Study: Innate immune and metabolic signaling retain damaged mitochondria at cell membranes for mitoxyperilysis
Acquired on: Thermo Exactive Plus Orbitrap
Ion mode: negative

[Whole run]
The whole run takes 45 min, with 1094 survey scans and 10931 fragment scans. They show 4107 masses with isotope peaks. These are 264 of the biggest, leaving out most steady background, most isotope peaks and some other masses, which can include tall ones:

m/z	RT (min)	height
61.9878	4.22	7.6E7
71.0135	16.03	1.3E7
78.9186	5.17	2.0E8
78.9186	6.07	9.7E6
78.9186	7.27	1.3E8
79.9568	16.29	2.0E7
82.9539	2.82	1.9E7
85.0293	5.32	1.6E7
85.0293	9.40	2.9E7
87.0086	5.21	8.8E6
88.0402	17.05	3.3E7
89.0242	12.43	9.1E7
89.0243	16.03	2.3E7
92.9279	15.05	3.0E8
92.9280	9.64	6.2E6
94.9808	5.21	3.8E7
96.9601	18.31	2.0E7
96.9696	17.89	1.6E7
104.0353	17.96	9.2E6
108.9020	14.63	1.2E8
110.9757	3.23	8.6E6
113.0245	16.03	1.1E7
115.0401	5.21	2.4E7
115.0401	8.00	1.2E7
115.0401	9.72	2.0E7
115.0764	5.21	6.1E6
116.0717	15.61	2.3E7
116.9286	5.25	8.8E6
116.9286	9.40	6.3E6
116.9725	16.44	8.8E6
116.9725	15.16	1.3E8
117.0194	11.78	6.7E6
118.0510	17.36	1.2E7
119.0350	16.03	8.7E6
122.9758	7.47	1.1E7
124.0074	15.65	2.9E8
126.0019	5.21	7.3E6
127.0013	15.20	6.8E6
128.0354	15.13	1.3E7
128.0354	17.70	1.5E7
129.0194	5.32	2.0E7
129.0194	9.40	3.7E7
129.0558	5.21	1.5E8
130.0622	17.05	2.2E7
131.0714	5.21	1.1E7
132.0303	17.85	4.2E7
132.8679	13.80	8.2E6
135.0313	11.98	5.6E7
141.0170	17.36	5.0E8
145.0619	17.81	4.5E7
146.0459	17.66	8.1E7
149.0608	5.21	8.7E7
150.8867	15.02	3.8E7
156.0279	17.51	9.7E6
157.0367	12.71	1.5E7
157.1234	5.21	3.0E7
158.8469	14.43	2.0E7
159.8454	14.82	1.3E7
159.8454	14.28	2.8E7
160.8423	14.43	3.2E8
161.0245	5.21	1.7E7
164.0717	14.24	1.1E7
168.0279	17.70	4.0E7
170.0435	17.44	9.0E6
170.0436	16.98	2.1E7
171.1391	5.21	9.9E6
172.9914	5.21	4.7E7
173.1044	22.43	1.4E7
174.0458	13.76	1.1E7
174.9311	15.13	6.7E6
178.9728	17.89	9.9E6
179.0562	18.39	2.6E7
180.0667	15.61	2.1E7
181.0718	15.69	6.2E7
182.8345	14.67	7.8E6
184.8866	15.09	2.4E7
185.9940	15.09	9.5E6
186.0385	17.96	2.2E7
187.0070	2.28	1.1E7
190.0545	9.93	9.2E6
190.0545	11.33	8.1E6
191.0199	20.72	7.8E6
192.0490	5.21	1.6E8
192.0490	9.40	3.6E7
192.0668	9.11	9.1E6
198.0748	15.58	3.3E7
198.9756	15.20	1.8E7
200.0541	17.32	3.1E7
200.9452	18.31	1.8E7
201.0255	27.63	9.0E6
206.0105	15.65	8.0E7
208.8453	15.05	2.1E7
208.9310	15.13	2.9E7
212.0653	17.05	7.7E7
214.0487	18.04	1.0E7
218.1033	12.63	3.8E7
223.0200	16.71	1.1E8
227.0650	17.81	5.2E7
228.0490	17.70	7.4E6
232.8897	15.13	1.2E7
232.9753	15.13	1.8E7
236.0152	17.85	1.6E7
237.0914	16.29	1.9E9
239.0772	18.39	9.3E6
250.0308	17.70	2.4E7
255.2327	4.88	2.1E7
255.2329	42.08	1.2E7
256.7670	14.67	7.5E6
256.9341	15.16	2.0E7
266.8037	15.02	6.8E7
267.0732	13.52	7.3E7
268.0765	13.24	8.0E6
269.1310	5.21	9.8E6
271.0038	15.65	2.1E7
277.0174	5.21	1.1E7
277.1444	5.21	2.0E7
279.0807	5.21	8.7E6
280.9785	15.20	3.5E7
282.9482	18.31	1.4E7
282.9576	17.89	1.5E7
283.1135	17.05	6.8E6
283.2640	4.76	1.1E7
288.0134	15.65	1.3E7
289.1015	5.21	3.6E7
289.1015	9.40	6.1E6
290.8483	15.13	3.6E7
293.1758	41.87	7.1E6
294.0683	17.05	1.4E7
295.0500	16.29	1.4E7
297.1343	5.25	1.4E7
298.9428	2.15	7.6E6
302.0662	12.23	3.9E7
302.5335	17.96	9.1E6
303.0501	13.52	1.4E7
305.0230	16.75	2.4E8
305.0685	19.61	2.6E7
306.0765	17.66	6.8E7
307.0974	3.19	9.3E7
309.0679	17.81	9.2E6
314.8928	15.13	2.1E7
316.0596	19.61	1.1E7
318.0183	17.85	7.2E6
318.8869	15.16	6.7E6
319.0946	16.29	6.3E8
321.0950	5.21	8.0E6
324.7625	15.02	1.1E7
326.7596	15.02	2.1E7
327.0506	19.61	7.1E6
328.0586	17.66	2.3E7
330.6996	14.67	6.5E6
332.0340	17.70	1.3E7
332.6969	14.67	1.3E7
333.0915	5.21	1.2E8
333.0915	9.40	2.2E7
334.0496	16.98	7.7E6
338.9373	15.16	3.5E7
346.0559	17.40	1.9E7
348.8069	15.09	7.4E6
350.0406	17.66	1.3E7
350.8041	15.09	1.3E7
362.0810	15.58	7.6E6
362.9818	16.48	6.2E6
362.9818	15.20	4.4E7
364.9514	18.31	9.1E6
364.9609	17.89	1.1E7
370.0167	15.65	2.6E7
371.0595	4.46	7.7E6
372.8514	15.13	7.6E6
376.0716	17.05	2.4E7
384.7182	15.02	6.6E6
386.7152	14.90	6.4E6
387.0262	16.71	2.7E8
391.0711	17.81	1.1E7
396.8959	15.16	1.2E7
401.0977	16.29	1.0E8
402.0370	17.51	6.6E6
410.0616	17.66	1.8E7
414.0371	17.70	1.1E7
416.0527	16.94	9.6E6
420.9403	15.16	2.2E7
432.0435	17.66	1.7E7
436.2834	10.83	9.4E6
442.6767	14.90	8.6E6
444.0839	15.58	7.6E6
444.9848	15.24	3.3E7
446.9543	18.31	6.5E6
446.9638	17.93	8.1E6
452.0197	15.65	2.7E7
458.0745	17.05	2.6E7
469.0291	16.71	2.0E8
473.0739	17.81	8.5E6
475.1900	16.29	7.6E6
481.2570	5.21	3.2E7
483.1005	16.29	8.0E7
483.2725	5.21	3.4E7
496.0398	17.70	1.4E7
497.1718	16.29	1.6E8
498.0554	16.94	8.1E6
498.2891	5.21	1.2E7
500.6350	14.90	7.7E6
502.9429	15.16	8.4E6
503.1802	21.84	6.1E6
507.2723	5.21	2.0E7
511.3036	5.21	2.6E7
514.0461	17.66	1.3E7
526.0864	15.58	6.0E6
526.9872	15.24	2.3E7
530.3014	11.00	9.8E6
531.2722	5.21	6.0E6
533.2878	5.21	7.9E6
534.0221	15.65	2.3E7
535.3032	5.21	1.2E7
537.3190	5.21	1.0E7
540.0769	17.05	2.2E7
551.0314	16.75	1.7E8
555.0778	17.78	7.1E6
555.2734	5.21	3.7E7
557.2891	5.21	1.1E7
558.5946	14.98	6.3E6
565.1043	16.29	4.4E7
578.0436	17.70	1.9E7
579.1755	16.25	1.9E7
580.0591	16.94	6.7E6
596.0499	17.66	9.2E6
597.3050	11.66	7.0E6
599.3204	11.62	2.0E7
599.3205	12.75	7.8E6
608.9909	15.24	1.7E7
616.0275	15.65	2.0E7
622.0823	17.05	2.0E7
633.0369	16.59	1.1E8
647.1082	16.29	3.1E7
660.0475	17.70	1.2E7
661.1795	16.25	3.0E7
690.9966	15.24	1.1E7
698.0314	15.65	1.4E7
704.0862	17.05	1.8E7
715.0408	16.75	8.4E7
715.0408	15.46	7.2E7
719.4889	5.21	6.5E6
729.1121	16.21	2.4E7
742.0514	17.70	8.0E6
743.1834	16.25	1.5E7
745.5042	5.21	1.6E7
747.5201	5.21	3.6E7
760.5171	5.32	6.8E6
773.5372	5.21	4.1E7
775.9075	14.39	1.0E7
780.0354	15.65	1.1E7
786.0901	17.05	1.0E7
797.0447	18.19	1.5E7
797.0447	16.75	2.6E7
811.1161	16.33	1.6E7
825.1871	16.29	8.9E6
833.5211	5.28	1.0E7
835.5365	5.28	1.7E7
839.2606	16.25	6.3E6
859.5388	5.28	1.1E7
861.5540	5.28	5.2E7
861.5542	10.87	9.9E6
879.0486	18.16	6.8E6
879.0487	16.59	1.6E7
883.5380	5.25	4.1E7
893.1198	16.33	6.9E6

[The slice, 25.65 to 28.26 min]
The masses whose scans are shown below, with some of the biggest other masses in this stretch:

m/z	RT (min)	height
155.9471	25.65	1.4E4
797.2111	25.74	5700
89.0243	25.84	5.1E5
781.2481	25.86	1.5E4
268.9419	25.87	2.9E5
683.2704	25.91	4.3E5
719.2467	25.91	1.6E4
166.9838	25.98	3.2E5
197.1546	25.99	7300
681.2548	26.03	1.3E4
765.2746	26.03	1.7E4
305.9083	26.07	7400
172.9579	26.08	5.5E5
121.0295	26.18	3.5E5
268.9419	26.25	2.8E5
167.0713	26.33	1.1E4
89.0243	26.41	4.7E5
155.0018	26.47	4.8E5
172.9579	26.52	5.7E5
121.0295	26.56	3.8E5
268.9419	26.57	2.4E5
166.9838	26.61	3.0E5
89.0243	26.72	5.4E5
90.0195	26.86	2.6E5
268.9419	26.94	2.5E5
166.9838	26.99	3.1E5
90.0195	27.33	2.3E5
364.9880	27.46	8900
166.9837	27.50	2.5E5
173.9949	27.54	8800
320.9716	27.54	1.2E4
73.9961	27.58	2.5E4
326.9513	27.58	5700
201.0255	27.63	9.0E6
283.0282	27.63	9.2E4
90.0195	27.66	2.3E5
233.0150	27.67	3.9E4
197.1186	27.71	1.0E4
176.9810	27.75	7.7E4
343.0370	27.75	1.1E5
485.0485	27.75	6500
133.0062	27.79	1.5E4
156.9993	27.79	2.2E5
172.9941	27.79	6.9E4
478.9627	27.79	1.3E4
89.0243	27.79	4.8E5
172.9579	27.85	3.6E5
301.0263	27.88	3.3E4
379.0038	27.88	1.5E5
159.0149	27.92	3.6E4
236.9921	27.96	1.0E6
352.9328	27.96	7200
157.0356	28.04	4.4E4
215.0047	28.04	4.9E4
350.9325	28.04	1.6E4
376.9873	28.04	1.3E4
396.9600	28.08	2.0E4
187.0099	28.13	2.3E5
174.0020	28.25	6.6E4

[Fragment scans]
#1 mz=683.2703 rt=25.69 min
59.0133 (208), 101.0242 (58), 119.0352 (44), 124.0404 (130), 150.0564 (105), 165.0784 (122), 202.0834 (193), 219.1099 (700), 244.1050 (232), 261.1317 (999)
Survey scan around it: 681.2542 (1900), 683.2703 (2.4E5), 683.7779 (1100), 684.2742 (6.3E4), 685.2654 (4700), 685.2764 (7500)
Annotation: Small ions: 124.0404 C6H6NO2-, 101.0242 C4H5O3-.

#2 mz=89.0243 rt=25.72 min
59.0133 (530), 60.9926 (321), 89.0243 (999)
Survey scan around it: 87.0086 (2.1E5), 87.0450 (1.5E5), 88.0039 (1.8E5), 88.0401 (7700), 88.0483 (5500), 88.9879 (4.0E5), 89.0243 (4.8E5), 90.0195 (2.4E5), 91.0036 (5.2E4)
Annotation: Likely formula C3H6O3 ([M-H]-, ion C3H5O3-). (p = 0.86).
Ranked candidates for C3H6O3 [M-H]-: 3-hydroxypropionic acid, O=C(O)CCO, p=0.23; Dihydroxyacetone, O=C(CO)CO, p=0.06; monoethyl carbonate, CCOC(=O)O, p=0.05; oxetane-2,2-diol, OC1(O)CCO1, p=0.05; other, p=0.61

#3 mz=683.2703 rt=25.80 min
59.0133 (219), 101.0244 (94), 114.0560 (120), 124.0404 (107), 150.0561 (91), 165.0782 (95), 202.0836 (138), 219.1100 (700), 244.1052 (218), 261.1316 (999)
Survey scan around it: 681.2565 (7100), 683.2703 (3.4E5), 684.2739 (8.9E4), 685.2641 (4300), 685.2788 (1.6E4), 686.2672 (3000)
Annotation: Small ions: 124.0404 C6H6NO2-, 114.0560 C5H8NO2-, 101.0244 C4H5O3-.

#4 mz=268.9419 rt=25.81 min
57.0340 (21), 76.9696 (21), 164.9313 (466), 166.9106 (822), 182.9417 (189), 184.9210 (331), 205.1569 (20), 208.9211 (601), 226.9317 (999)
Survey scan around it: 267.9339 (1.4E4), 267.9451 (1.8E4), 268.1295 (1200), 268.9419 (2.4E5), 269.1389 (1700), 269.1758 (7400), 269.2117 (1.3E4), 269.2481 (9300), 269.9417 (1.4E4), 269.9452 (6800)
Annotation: Likely inorganic or metal-containing ion. (p = 0.80)

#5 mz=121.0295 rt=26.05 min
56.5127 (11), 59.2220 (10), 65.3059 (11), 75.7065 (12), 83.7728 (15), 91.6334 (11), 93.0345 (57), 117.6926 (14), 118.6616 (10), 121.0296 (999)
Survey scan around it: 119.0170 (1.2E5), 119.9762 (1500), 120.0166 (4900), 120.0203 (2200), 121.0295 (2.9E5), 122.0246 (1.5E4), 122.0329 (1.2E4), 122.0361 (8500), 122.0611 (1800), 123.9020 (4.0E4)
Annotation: Composition C7H5O2-; not identified further. This scan alone may not settle the call.

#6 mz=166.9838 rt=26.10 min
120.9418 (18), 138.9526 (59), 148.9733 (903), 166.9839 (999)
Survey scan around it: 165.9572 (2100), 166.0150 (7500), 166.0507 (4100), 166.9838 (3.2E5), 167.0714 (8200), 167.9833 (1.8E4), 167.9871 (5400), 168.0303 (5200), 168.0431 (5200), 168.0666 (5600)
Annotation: Probably not a sample metabolite as such: iron adduct ion, FeC3H11O2S-. (p = 0.82)

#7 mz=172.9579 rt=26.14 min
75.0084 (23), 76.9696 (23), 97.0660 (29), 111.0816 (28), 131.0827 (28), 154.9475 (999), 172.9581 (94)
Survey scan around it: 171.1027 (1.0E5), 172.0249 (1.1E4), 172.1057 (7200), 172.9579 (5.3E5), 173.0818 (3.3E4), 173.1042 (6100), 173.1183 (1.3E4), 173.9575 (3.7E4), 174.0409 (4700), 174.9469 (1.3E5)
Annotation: Likely inorganic or metal-containing ion. (p = 0.80)

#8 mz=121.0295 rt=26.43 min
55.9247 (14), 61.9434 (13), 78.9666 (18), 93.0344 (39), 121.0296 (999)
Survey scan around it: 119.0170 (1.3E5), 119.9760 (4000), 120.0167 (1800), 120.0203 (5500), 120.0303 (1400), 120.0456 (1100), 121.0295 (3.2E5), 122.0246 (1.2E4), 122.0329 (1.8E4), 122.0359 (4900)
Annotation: Composition C7H5O2-; not identified further.

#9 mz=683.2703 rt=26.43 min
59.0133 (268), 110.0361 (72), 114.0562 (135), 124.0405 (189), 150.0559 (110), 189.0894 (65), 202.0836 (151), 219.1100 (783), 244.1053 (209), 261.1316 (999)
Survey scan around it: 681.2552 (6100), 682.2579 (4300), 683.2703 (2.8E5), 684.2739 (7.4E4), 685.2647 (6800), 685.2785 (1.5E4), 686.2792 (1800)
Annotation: Small ions: 124.0405 C6H6NO2-, 114.0562 C5H8NO2-, 110.0361 C4H4N3O-.

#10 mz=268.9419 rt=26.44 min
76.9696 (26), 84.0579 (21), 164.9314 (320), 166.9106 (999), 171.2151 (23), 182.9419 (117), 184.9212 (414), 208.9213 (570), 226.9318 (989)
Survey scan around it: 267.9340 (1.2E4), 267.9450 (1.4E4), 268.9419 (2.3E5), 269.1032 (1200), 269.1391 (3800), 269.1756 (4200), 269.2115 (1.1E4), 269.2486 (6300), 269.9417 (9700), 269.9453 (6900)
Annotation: Likely inorganic or metal-containing ion. (p = 0.80)

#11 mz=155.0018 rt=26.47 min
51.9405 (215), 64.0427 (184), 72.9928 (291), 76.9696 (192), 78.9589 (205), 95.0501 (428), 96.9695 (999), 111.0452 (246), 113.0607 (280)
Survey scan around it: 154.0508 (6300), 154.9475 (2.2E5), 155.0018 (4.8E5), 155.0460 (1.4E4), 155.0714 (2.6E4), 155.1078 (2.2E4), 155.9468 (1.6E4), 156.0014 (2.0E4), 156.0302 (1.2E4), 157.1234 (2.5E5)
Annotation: No confident match or formula.

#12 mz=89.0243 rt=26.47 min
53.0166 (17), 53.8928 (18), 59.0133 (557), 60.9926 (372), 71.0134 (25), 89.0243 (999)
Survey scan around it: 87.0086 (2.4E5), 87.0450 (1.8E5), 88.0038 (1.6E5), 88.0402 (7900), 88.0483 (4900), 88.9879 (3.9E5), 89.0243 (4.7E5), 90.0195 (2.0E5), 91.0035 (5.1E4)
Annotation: Likely formula C3H6O3 ([M-H]-, ion C3H5O3-). (p = 0.89).
Ranked candidates for C3H6O3 [M-H]-: 3-hydroxypropionic acid, O=C(O)CCO, p=0.49; Dihydroxyacetone, O=C(CO)CO, p=0.14; oxetane-2,2-diol, OC1(O)CCO1, p=0.03; other, p=0.34

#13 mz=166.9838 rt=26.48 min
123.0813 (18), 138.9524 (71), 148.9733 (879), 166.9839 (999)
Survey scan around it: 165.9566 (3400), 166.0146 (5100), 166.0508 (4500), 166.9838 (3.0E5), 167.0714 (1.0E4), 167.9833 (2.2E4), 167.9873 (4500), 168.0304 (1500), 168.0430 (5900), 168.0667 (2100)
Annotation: Probably not a sample metabolite as such: iron adduct ion, FeC3H11O2S-. This scan alone may not settle the call. (p = 0.80)

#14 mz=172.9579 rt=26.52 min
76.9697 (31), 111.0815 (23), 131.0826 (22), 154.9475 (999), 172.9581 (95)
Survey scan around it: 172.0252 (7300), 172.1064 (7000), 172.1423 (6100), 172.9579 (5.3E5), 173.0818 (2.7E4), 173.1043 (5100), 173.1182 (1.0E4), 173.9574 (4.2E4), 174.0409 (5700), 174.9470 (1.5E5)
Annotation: Likely inorganic or metal-containing ion. (p = 0.80)

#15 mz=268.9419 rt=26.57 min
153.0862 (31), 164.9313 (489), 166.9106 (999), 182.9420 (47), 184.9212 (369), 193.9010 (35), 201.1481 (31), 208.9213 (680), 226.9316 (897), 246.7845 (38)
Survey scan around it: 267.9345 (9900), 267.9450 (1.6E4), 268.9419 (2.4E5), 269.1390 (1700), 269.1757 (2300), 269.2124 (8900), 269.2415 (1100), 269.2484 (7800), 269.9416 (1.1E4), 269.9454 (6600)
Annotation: Likely inorganic or metal-containing ion. (p = 0.80)

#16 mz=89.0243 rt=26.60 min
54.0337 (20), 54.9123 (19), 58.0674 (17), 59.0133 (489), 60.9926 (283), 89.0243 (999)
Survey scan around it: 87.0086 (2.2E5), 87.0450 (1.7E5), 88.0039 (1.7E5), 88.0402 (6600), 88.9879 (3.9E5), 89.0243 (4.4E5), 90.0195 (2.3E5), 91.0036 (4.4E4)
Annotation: Best ion formula, uncertain: C3H5O3-. (p = 0.54)

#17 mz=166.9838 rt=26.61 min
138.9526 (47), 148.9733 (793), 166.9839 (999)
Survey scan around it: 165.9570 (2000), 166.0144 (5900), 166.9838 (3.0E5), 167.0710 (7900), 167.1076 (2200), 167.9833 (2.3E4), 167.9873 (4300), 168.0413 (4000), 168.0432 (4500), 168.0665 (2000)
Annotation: Probably not a sample metabolite as such: iron adduct ion, FeC3H11O2S-. (p = 0.82)

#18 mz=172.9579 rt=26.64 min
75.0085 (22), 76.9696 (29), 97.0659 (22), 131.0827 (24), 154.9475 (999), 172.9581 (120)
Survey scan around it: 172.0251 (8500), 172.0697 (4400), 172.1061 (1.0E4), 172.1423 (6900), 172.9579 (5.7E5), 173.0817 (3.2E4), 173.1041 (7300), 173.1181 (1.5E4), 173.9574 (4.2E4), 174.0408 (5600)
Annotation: Likely inorganic or metal-containing ion. (p = 0.80)

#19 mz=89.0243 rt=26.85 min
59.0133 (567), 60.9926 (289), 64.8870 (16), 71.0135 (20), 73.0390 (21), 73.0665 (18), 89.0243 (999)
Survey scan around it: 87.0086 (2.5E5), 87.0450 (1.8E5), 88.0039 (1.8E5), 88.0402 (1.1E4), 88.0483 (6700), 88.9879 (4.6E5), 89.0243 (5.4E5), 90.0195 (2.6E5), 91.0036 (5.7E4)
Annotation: Peaks explained: 60.9926 CHO3-, 59.0133 C2H3O2-. Likely formula C3H6O3 ([M-H]-, ion C3H5O3-). (p = 0.89).
Ranked candidates for C3H6O3 [M-H]-: 3-hydroxypropionic acid, O=C(O)CCO, p=0.49; Dihydroxyacetone, O=C(CO)CO, p=0.14; oxetane-2,2-diol, OC1(O)CCO1, p=0.03; other, p=0.34

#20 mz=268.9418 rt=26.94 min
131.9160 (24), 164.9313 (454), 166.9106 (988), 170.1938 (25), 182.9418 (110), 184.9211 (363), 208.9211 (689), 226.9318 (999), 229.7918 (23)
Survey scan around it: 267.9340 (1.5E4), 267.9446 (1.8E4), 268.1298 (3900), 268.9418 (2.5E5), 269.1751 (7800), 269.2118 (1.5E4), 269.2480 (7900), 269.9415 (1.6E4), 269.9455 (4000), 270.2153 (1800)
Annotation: Likely inorganic or metal-containing ion. (p = 0.80)

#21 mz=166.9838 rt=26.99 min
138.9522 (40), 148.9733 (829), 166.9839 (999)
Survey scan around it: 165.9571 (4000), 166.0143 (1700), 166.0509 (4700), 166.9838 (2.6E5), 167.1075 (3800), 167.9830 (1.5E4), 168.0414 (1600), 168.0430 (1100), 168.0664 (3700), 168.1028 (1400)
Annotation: Probably not a sample metabolite as such: iron adduct ion, FeC3H11O2S-. This scan alone may not settle the call. (p = 0.80)

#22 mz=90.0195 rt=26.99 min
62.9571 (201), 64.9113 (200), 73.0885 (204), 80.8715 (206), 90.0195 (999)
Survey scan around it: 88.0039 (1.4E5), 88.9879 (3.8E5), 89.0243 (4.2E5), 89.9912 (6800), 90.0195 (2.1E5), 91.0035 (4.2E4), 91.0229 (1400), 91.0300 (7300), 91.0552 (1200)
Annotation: Likely inorganic or metal-containing ion. (p = 0.65)

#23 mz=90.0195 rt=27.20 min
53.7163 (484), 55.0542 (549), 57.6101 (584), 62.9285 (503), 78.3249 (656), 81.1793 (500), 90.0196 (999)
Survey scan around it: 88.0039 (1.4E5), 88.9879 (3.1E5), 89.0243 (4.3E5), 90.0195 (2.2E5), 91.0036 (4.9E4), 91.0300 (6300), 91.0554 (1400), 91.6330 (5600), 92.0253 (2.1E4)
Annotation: Best ion formula, uncertain: C2H4NO3-. This scan alone may not settle the call. Some main peaks are unassigned, so the spectrum may be mixed.

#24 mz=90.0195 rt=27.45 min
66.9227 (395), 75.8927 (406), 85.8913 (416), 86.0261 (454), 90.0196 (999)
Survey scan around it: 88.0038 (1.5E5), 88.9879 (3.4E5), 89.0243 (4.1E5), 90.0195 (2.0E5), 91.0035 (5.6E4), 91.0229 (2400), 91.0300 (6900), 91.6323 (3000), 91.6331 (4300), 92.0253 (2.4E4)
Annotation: Likely inorganic or metal-containing ion. (p = 0.65)

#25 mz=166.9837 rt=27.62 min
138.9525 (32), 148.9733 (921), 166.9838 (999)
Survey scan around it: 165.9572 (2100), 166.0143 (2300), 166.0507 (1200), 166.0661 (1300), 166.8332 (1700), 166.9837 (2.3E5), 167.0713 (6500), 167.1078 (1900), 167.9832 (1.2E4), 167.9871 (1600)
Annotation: Probably not a sample metabolite as such: iron adduct ion, FeC3H11O2S-. This scan alone may not settle the call. (p = 0.80)

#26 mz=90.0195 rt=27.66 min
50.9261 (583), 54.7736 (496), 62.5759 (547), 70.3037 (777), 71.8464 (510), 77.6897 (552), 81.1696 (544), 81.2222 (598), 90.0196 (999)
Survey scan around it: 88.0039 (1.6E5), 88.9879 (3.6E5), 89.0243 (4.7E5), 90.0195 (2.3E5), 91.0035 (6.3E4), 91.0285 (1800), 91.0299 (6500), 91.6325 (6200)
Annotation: Best ion formula, uncertain: C2H4NO3-. This scan alone may not settle the call. Some main peaks are unassigned, so the spectrum may be mixed.

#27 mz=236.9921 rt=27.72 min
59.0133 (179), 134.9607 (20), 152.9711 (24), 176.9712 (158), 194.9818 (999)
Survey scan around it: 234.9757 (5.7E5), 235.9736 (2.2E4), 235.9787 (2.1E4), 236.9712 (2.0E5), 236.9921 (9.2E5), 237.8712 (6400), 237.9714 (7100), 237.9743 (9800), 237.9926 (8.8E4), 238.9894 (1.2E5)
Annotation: Likely inorganic or metal-containing ion. (p = 0.80)

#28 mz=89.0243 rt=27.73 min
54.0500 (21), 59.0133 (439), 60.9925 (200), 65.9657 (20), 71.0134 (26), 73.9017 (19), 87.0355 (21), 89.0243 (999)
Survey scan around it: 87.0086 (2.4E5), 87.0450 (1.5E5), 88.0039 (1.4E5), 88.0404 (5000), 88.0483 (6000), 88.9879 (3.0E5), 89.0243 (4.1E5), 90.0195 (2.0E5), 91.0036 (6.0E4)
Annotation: Assigned product ions: 71.0134 C3H3O2-, 60.9925 CHO3-, 59.0133 C2H3O2-. Likely formula C3H6O3 ([M-H]-, ion C3H5O3-). (p = 0.89).
Ranked candidates for C3H6O3 [M-H]-: 3-hydroxypropionic acid, O=C(O)CCO, p=0.49; Dihydroxyacetone, O=C(CO)CO, p=0.14; oxetane-2,2-diol, OC1(O)CCO1, p=0.03; other, p=0.34

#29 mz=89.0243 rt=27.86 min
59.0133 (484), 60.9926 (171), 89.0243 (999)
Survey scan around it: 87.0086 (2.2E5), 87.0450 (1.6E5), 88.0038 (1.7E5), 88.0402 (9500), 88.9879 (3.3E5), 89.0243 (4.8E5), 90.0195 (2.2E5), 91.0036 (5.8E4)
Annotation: Likely formula C3H6O3 ([M-H]-, ion C3H5O3-). (p = 0.89).
Ranked candidates for C3H6O3 [M-H]-: 3-hydroxypropionic acid, O=C(O)CCO, p=0.49; Dihydroxyacetone, O=C(CO)CO, p=0.14; oxetane-2,2-diol, OC1(O)CCO1, p=0.03; other, p=0.34

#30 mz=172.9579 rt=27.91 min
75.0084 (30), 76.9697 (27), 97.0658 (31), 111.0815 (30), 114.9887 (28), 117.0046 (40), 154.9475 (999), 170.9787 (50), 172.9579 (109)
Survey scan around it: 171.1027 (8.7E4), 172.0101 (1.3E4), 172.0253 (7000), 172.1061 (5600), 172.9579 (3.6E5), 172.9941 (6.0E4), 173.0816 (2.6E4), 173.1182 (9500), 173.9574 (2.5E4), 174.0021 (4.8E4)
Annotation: Likely inorganic or metal-containing ion. (p = 0.80)

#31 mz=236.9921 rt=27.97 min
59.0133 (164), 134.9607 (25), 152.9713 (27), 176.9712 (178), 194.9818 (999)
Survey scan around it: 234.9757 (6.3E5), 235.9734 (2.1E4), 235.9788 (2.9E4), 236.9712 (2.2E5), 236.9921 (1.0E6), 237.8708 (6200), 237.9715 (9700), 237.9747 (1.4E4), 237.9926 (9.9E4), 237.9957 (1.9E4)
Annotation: Likely inorganic or metal-containing ion. (p = 0.80)

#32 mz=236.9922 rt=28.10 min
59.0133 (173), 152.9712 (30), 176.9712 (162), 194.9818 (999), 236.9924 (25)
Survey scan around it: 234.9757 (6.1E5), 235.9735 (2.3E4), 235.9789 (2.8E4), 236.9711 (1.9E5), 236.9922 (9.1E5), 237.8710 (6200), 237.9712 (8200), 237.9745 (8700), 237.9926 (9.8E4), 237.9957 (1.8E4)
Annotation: Likely inorganic or metal-containing ion. (p = 0.80)

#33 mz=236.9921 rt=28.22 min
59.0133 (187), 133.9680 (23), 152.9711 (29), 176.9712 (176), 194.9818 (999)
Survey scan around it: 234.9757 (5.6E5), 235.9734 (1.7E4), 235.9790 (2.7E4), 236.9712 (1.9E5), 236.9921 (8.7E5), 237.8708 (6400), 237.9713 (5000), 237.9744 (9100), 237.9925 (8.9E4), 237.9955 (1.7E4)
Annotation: Likely inorganic or metal-containing ion. (p = 0.80)

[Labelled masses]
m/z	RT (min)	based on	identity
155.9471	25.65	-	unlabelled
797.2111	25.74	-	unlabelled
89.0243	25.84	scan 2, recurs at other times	probably C3H6O3 [M-H]- (perhaps background, or a peak's tail)
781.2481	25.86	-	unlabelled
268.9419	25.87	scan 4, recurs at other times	probably an inorganic or metal-containing ion (perhaps background, or a peak's tail)
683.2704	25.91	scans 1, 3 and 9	unlabelled
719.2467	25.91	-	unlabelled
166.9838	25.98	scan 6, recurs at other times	probably an iron adduct ion (perhaps background, or a peak's tail)
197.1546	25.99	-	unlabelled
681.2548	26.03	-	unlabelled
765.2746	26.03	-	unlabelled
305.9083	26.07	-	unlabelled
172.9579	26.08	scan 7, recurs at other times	probably an inorganic or metal-containing ion (perhaps background, or a peak's tail)
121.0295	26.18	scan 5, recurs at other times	probably C7H5O2- (perhaps background, or a peak's tail)
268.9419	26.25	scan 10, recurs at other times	probably an inorganic or metal-containing ion (perhaps background, or a peak's tail)
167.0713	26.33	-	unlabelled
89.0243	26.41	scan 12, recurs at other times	probably C3H6O3 [M-H]- (perhaps background, or a peak's tail)
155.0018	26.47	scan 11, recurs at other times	unlabelled (perhaps background, or a peak's tail)
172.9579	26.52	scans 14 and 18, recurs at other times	probably an inorganic or metal-containing ion (perhaps background, or a peak's tail)
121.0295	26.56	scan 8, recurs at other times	probably C7H5O2- (perhaps background, or a peak's tail)
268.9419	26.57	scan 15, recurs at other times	probably an inorganic or metal-containing ion (perhaps background, or a peak's tail)
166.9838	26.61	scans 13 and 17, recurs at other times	probably an iron adduct ion (perhaps background, or a peak's tail)
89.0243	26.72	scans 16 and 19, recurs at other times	probably C3H6O3 [M-H]- (perhaps background, or a peak's tail)
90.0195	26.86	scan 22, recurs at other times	probably an inorganic or metal-containing ion (perhaps background, or a peak's tail)
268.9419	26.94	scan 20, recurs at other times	probably an inorganic or metal-containing ion (perhaps background, or a peak's tail)
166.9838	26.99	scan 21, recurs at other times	probably an iron adduct ion (perhaps background, or a peak's tail)
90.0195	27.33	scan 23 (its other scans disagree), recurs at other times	tentatively C2H4NO3- (the spectrum may be mixed) (perhaps background, or a peak's tail)
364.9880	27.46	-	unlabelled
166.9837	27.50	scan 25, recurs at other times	probably an iron adduct ion (perhaps background, or a peak's tail)
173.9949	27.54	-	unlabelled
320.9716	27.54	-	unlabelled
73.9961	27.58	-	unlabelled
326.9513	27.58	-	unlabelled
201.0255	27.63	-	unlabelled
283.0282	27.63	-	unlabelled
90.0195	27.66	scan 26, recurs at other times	tentatively C2H4NO3- (the spectrum may be mixed) (perhaps background, or a peak's tail)
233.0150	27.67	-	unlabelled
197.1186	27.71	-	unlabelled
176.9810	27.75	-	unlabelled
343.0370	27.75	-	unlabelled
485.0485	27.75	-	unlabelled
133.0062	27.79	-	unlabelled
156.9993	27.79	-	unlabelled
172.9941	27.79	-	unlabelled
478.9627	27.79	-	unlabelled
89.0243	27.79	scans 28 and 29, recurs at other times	probably C3H6O3 [M-H]- (perhaps background, or a peak's tail)
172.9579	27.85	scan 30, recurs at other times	probably an inorganic or metal-containing ion (perhaps background, or a peak's tail)
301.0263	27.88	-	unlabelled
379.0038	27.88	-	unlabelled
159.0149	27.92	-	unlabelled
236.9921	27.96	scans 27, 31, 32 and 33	probably an inorganic or metal-containing ion
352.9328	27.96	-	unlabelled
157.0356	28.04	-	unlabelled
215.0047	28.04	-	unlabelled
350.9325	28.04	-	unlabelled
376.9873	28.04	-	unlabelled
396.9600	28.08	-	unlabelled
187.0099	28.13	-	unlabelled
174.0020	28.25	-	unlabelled